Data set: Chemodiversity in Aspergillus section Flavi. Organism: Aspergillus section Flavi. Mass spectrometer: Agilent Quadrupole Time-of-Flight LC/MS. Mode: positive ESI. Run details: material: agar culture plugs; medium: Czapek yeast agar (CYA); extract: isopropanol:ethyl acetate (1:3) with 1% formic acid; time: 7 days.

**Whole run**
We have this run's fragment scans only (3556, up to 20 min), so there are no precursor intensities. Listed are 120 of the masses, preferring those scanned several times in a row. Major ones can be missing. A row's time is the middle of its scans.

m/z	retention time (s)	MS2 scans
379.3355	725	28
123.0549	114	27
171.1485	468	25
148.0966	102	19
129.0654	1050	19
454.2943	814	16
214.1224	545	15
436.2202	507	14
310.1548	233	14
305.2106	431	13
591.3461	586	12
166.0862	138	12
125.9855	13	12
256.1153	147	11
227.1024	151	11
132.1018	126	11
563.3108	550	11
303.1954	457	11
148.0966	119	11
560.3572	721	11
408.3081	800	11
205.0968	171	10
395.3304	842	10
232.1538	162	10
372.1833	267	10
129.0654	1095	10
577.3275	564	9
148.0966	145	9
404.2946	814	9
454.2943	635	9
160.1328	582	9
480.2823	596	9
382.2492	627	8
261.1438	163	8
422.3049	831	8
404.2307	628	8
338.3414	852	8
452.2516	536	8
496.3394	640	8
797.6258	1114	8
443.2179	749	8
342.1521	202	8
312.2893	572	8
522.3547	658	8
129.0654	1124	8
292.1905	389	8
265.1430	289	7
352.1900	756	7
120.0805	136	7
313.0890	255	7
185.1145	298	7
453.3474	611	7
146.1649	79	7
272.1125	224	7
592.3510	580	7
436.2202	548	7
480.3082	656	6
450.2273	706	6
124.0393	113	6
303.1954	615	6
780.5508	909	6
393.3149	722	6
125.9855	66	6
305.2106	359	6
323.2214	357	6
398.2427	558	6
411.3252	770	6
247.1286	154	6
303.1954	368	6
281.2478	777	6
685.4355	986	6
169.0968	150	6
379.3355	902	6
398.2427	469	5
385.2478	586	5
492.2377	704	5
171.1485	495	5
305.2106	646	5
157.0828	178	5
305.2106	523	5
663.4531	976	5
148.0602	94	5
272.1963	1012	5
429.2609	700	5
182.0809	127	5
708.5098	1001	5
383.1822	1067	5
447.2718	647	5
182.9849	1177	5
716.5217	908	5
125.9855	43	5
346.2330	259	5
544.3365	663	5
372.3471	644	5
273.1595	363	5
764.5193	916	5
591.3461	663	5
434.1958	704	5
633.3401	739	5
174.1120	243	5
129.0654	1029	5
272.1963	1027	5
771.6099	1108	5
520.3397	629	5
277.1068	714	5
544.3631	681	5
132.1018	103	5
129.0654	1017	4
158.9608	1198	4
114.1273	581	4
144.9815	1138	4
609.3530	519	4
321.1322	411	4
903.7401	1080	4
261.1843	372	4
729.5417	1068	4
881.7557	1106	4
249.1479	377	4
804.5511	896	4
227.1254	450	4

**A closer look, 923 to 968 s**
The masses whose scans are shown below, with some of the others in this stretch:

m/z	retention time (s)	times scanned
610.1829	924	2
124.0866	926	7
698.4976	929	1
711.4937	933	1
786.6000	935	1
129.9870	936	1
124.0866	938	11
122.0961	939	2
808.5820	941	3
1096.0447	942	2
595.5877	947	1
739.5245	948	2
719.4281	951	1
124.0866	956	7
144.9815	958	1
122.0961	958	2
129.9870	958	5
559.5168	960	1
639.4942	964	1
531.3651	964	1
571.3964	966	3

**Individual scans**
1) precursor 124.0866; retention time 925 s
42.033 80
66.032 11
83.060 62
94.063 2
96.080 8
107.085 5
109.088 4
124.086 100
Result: The ion is C6H10N3+. A better scan would help confirm this. Estimated probability 0.98.
Peak formulas, by exact mass: 42.033 C2H4N+ (loss of C4H6N2); 83.060 C4H7N2+ (loss of C2H3N); 124.086 precursor

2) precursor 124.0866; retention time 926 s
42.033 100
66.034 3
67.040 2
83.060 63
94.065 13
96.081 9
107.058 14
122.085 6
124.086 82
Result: The ion is C6H10N3+. A better scan would help confirm this. Estimated probability 0.96.
Peak formulas, by exact mass: 42.033 C2H4N+ (loss of C4H6N2); 83.060 C4H7N2+ (loss of C2H3N); 124.086 precursor

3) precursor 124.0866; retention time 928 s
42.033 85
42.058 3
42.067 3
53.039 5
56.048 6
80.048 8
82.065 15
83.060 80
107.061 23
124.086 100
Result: The ion is C6H10N3+. Estimated probability 1.00.
Peak formulas, by exact mass: 53.039 C4H5+ (loss of C2H5N3); 82.065 C5H8N+ (loss of CH2N2); 83.060 C4H7N2+ (loss of C2H3N); 107.061 C6H7N2+ (loss of NH3); 124.086 precursor

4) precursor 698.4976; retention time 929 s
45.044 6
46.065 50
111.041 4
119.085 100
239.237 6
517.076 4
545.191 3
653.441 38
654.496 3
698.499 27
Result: Candidate ion formulas, none certain: C42H68NO7+ 0.58. If right, neutral C42H67NO7, [M+H]+. If C42H68NO7+: fragment formulas: 653.441 C40H61O7+, 119.085 C9H11+, 46.065 C2H8N+. Precursor loses C2H7N to 653.441.

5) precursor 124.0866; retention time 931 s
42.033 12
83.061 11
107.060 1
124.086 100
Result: The ion is C6H10N3+. Estimated probability 1.00.
Peak formulas, by exact mass: 83.061 C4H7N2+ (loss of C2H3N); 107.060 C6H7N2+ (loss of NH3); 124.086 precursor

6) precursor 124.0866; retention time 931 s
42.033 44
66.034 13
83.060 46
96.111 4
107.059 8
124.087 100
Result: The ion is C6H10N3+. Estimated probability 1.00.
Peak formulas, by exact mass: 42.033 C2H4N+ (loss of C4H6N2); 66.034 C4H4N+ (loss of C2H6N2); 83.060 C4H7N2+ (loss of C2H3N); 124.087 precursor

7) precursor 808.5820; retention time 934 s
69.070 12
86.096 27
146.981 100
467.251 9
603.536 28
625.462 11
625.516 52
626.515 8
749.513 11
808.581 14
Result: The ion is C44H84NNaO8P+. Estimated probability 0.95.
Peak formulas, by exact mass: 69.070 C5H9+; 86.096 C5H12N+; 146.981 C2H5NaO4P+; 467.251 C23H41NaO6P+; 603.536 C42H69NO+•; 808.581 precursor

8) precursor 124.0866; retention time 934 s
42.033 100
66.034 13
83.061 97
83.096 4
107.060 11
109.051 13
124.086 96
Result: The ion is C6H10N3+. Estimated probability 0.98.
Peak formulas, by exact mass: 42.033 C2H4N+ (loss of C4H6N2); 66.034 C4H4N+ (loss of C2H6N2); 83.061 C4H7N2+ (loss of C2H3N); 107.060 C6H7N2+ (loss of NH3); 124.086 precursor

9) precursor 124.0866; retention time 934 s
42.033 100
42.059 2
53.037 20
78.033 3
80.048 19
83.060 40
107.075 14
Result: The ion is C6H10N3+. Estimated probability 0.98.
Peak formulas, by exact mass: 42.033 C2H4N+ (loss of C4H6N2); 83.060 C4H7N2+ (loss of C2H3N)

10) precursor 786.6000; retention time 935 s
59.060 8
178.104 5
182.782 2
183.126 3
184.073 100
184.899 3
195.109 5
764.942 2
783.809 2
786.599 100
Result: PC 36:2, C44H84NO8P, [M+H]+; phosphatidylcholine by its class-specific fragments. Sum composition; the individual chains are not resolved.
Peak formulas, by exact mass: 184.073 C5H15NO4P+; 786.599 precursor

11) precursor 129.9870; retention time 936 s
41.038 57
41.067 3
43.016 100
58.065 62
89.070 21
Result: Unassigned.

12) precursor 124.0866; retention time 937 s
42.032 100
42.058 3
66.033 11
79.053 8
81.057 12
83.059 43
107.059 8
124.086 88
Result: The ion is C6H10N3+. A better scan would help confirm this.

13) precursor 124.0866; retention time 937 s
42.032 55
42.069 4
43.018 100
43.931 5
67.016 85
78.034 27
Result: Ion formula probably C6H10N3+.

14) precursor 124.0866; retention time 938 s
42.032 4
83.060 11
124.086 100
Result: The ion is C6H10N3+. Estimated probability 1.00.
Peak formulas, by exact mass: 83.060 C4H7N2+ (loss of C2H3N); 124.086 precursor

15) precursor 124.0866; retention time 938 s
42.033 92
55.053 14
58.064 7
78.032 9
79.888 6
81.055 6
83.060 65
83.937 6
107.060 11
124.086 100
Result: The ion is C6H10N3+. A better scan would help confirm this.

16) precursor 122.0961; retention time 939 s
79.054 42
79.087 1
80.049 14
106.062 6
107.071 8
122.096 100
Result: Likely formula C8H11N ([M+H]+, ion C8H12N+). Estimated probability 0.99.
Peak formulas, by exact mass: 79.054 C6H7+ (loss of C2H5N); 80.049 C5H6N+ (loss of C3H6); 122.096 precursor
Structure candidates for C8H11N [M+H]+, most likely first: 2,5-Xylidine, Cc1ccc(C)c(N)c1 (0.37); 3,5-Xylidine, Cc1cc(C)cc(N)c1 (0.13); 2,4,6-Trimethylpyridine, Cc1cc(C)nc(C)c1 (0.12); something else (0.38)

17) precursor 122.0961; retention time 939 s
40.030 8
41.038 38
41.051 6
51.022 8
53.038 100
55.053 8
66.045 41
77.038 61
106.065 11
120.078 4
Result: Ion formula probably C8H12N+. A better scan would help confirm this. Estimated probability 0.86.
Peak formulas, by exact mass: 41.038 C3H5+ (loss of C5H7N); 51.022 C4H3+ (loss of C4H9N); 53.038 C4H5+ (loss of C4H7N); 55.053 C4H7+ (loss of C4H5N); 77.038 C6H5+ (loss of C2H7N); 106.065 C7H8N+ (loss of CH4)

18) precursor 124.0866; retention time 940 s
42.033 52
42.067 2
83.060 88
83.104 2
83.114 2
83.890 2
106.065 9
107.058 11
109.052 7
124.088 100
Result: The ion is C6H10N3+. Estimated probability 1.00.
Peak formulas, by exact mass: 42.033 C2H4N+ (loss of C4H6N2); 83.060 C4H7N2+ (loss of C2H3N); 124.088 precursor

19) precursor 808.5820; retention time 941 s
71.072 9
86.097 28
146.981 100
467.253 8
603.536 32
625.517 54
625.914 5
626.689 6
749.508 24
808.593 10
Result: The ion is C44H84NNaO8P+. Estimated probability 0.95.
Peak formulas, by exact mass: 86.097 C5H12N+; 146.981 C2H5NaO4P+; 467.253 C23H41NaO6P+; 749.508 C41H75NaO8P+ (loss of C3H9N)

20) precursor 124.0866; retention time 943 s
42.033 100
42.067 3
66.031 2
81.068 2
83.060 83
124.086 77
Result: The ion is C6H10N3+. A better scan would help confirm this. Estimated probability 0.98.
Peak formulas, by exact mass: 42.033 C2H4N+ (loss of C4H6N2); 83.060 C4H7N2+ (loss of C2H3N); 124.086 precursor

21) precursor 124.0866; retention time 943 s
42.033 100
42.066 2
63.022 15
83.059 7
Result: Likely formula C6H9N3 ([M+H]+, ion C6H10N3+). A better scan would help confirm this. Estimated probability 0.92.
Peak formulas, by exact mass: 42.033 C2H4N+ (loss of C4H6N2); 63.022 C5H3+ (loss of CH7N3); 83.059 C4H7N2+ (loss of C2H3N)
Structure candidates for C6H9N3 [M+H]+, most likely first: 3,3'-Iminobispropanenitrile, N#CCCNCCC#N (0.32); 2,4,6-trimethyl-1,3,5-triazine, Cc1nc(C)nc(C)n1 (0.21); something else (0.47)

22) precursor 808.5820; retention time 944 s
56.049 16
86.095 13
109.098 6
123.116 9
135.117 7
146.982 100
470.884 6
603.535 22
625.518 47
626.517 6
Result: Ion formula probably C44H84NNaO8P+. A better scan would help confirm this. Estimated probability 0.75.
Peak formulas, by exact mass: 56.049 C3H6N+; 86.095 C5H12N+; 123.116 C9H15+; 135.117 C10H15+; 146.982 C2H5NaO4P+; 625.518 C41H69O4+

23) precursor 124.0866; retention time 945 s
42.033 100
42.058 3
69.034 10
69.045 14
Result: Likely formula C6H9N3 ([M+H]+, ion C6H10N3+). A better scan would help confirm this. Estimated probability 0.92.
Peak formulas, by exact mass: 42.033 C2H4N+ (loss of C4H6N2); 69.045 C3H5N2+ (loss of C3H5N)
Structure candidates for C6H9N3 [M+H]+, most likely first: 3,3'-Iminobispropanenitrile, N#CCCNCCC#N (0.32); 2,4,6-trimethyl-1,3,5-triazine, Cc1nc(C)nc(C)n1 (0.21); something else (0.47)

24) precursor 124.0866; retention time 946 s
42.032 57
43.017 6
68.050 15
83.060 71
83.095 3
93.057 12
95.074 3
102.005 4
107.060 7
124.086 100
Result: The ion is C6H10N3+. Estimated probability 1.00.
Peak formulas, by exact mass: 68.050 C4H6N+ (loss of C2H4N2); 83.060 C4H7N2+ (loss of C2H3N); 107.060 C6H7N2+ (loss of NH3); 124.086 precursor

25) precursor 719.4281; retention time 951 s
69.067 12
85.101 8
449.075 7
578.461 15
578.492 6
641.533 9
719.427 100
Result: Ion formula probably C42H64KO7+. Another ion of the same compound would help confirm this.

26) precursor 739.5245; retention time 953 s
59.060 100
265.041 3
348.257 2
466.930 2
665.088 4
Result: Ion formula probably C44H71N2O7+. Another ion of the same compound would help confirm this. Estimated probability 0.60.
Peak formulas, by exact mass: 59.060 C2H7N2+

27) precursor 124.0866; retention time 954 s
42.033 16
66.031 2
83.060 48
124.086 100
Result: The ion is C6H10N3+. Estimated probability 1.00.
Peak formulas, by exact mass: 42.033 C2H4N+ (loss of C4H6N2); 83.060 C4H7N2+ (loss of C2H3N); 124.086 precursor

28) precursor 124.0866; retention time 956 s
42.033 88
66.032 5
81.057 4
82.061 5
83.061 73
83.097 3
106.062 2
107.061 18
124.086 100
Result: The ion is C6H10N3+. A better scan would help confirm this. Estimated probability 0.98.
Peak formulas, by exact mass: 83.061 C4H7N2+ (loss of C2H3N); 107.061 C6H7N2+ (loss of NH3); 124.086 precursor

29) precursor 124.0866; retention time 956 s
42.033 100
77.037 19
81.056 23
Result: Likely formula C6H9N3 ([M+H]+, ion C6H10N3+). Estimated probability 0.88.
Peak formulas, by exact mass: 42.033 C2H4N+ (loss of C4H6N2)
Structure candidates for C6H9N3 [M+H]+, most likely first: N-[(methyldiazenyl)methyl]but-3-en-1-yn-1-amine, C=CC#CNCN=NC (0.06); (3-methyl-2-pyridinyl)hydrazine, Cc1cccnc1NN (0.04); (6-methyl-3-pyridinyl)hydrazine, Cc1ccc(NN)cn1 (0.03); something else (0.87)

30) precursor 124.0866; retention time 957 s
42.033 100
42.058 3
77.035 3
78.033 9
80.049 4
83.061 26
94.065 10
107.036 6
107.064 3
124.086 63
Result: The ion is C6H10N3+. Estimated probability 0.98.
Peak formulas, by exact mass: 42.033 C2H4N+ (loss of C4H6N2); 78.033 C5H4N+ (loss of CH6N2); 83.061 C4H7N2+ (loss of C2H3N); 124.086 precursor

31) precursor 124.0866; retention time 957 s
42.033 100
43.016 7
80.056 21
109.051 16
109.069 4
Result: Ion formula probably C6H10N3+. Estimated probability 0.52.
Peak formulas, by exact mass: 42.033 C2H4N+ (loss of C4H6N2)
Structure candidates for C6H9N3 [M+H]+, most likely first: benzene-1,3,5-triamine, Nc1cc(N)cc(N)c1 (0.33); something else (0.67)

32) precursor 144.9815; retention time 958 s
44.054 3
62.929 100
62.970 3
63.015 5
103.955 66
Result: Likely inorganic or metal-containing ion. A better scan would help confirm this. Estimated probability 0.78.

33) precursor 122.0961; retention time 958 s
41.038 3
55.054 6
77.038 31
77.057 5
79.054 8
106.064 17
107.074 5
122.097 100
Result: The ion is C8H12N+. Estimated probability 1.00. Class: Pyridines and derivatives.
Peak formulas, by exact mass: 41.038 C3H5+ (loss of C5H7N); 55.054 C4H7+ (loss of C4H5N); 77.038 C6H5+ (loss of C2H7N); 79.054 C6H7+ (loss of C2H5N); 122.097 precursor

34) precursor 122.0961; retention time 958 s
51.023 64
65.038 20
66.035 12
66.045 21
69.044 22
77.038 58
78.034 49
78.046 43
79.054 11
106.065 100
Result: [M+H]+ of C8H11N, probably N,N-Dimethylaniline, CN(C)c1ccccc1. Estimated probability 0.87.
Peak formulas, by exact mass: 51.023 C4H3+ (loss of C4H9N); 65.038 C5H5+ (loss of C3H7N); 77.038 C6H5+ phenyl; 78.034 C5H4N+ (loss of C3H8); 78.046 C6H6+•; 79.054 C6H7+ (loss of C2H5N); 106.065 C7H8N+ (loss of CH4)
Structure candidates for C8H11N [M+H]+, most likely first: N,N-Dimethylaniline, CN(C)c1ccccc1 (0.87); something else (0.13)

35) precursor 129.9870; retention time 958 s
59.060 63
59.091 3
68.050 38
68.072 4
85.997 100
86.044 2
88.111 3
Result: Precursor loses CO2 to 85.997.

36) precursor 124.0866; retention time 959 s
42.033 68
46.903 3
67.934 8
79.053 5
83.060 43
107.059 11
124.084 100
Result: Precursor loses NH3 to 107.059. Low-mass fragments fit 107.059 C6H7N2+, 83.060 C4H7N2+.

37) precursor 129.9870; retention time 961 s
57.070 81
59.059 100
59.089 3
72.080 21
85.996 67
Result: Precursor loses CO2 to 85.996.

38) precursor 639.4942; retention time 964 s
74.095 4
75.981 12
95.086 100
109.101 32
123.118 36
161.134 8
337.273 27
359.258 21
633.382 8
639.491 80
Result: Ion formula probably C39H68NaO5+. A better scan would help confirm this. Estimated probability 0.86.
Peak formulas, by exact mass: 95.086 C7H11+; 109.101 C8H13+; 337.273 C21H37O3+; 359.258 C23H35O3+; 639.491 precursor

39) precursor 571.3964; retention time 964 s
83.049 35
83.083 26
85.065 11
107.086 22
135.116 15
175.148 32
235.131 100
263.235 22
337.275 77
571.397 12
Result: Ion formula probably C33H56NaO6+. Estimated probability 0.55.
Peak formulas, by exact mass: 83.049 C5H7O+; 85.065 C5H9O+; 107.086 C8H11+; 135.116 C10H15+; 175.148 C13H19+; 235.131 C12H20NaO3+; 263.235 C16H32NaO+; 571.397 precursor

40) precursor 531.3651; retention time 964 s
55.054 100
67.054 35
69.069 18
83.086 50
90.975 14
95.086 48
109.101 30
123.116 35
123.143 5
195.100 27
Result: Ion formula probably C30H52NaO6+.
Peak formulas, by exact mass: 55.054 C4H7+; 67.054 C5H7+; 83.086 C6H11+; 95.086 C7H11+; 109.101 C8H13+; 123.116 C9H15+; 195.100 C11H15O3+

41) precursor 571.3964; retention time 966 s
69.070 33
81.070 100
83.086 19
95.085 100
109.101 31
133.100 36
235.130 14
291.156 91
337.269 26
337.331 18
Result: Ion formula probably C33H56NaO6+.
Peak formulas, by exact mass: 69.070 C5H9+; 81.070 C6H9+; 83.086 C6H11+; 95.085 C7H11+; 109.101 C8H13+; 235.130 C12H20NaO3+; 291.156 C15H24NaO4+; 337.269 C19H38NaO3+

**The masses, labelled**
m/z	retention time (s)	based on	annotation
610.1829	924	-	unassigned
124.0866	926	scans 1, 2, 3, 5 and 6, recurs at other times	probably C6H10N3+ (perhaps background, or a peak's tail)
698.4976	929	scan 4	unassigned
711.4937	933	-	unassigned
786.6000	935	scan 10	PC 36:2, C44H84NO8P [M+H]+
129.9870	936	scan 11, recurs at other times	unassigned (perhaps background, or a peak's tail)
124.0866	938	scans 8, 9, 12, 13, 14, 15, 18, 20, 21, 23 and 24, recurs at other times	probably C6H9N3 [M+H]+ (perhaps background, or a peak's tail)
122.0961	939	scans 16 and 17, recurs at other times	probably C8H11N [M+H]+ (perhaps background, or a peak's tail)
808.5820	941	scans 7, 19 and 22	C44H84NNaO8P+
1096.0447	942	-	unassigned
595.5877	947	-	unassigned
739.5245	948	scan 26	tentatively C44H71N2O7+
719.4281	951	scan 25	tentatively C42H64KO7+
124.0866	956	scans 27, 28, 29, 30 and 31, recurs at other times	probably C6H9N3 [M+H]+ (perhaps background, or a peak's tail)
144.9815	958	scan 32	probably an inorganic or metal-containing ion
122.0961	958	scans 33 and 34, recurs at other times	likely N,N-Dimethylaniline, C8H11N [M+H]+, usually a lab contaminant (perhaps background, or a peak's tail)
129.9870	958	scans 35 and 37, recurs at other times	unassigned (perhaps background, or a peak's tail)
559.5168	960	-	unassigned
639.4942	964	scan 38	tentatively C39H68NaO5+
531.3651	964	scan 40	tentatively C30H52NaO6+
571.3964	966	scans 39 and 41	tentatively C33H56NaO6+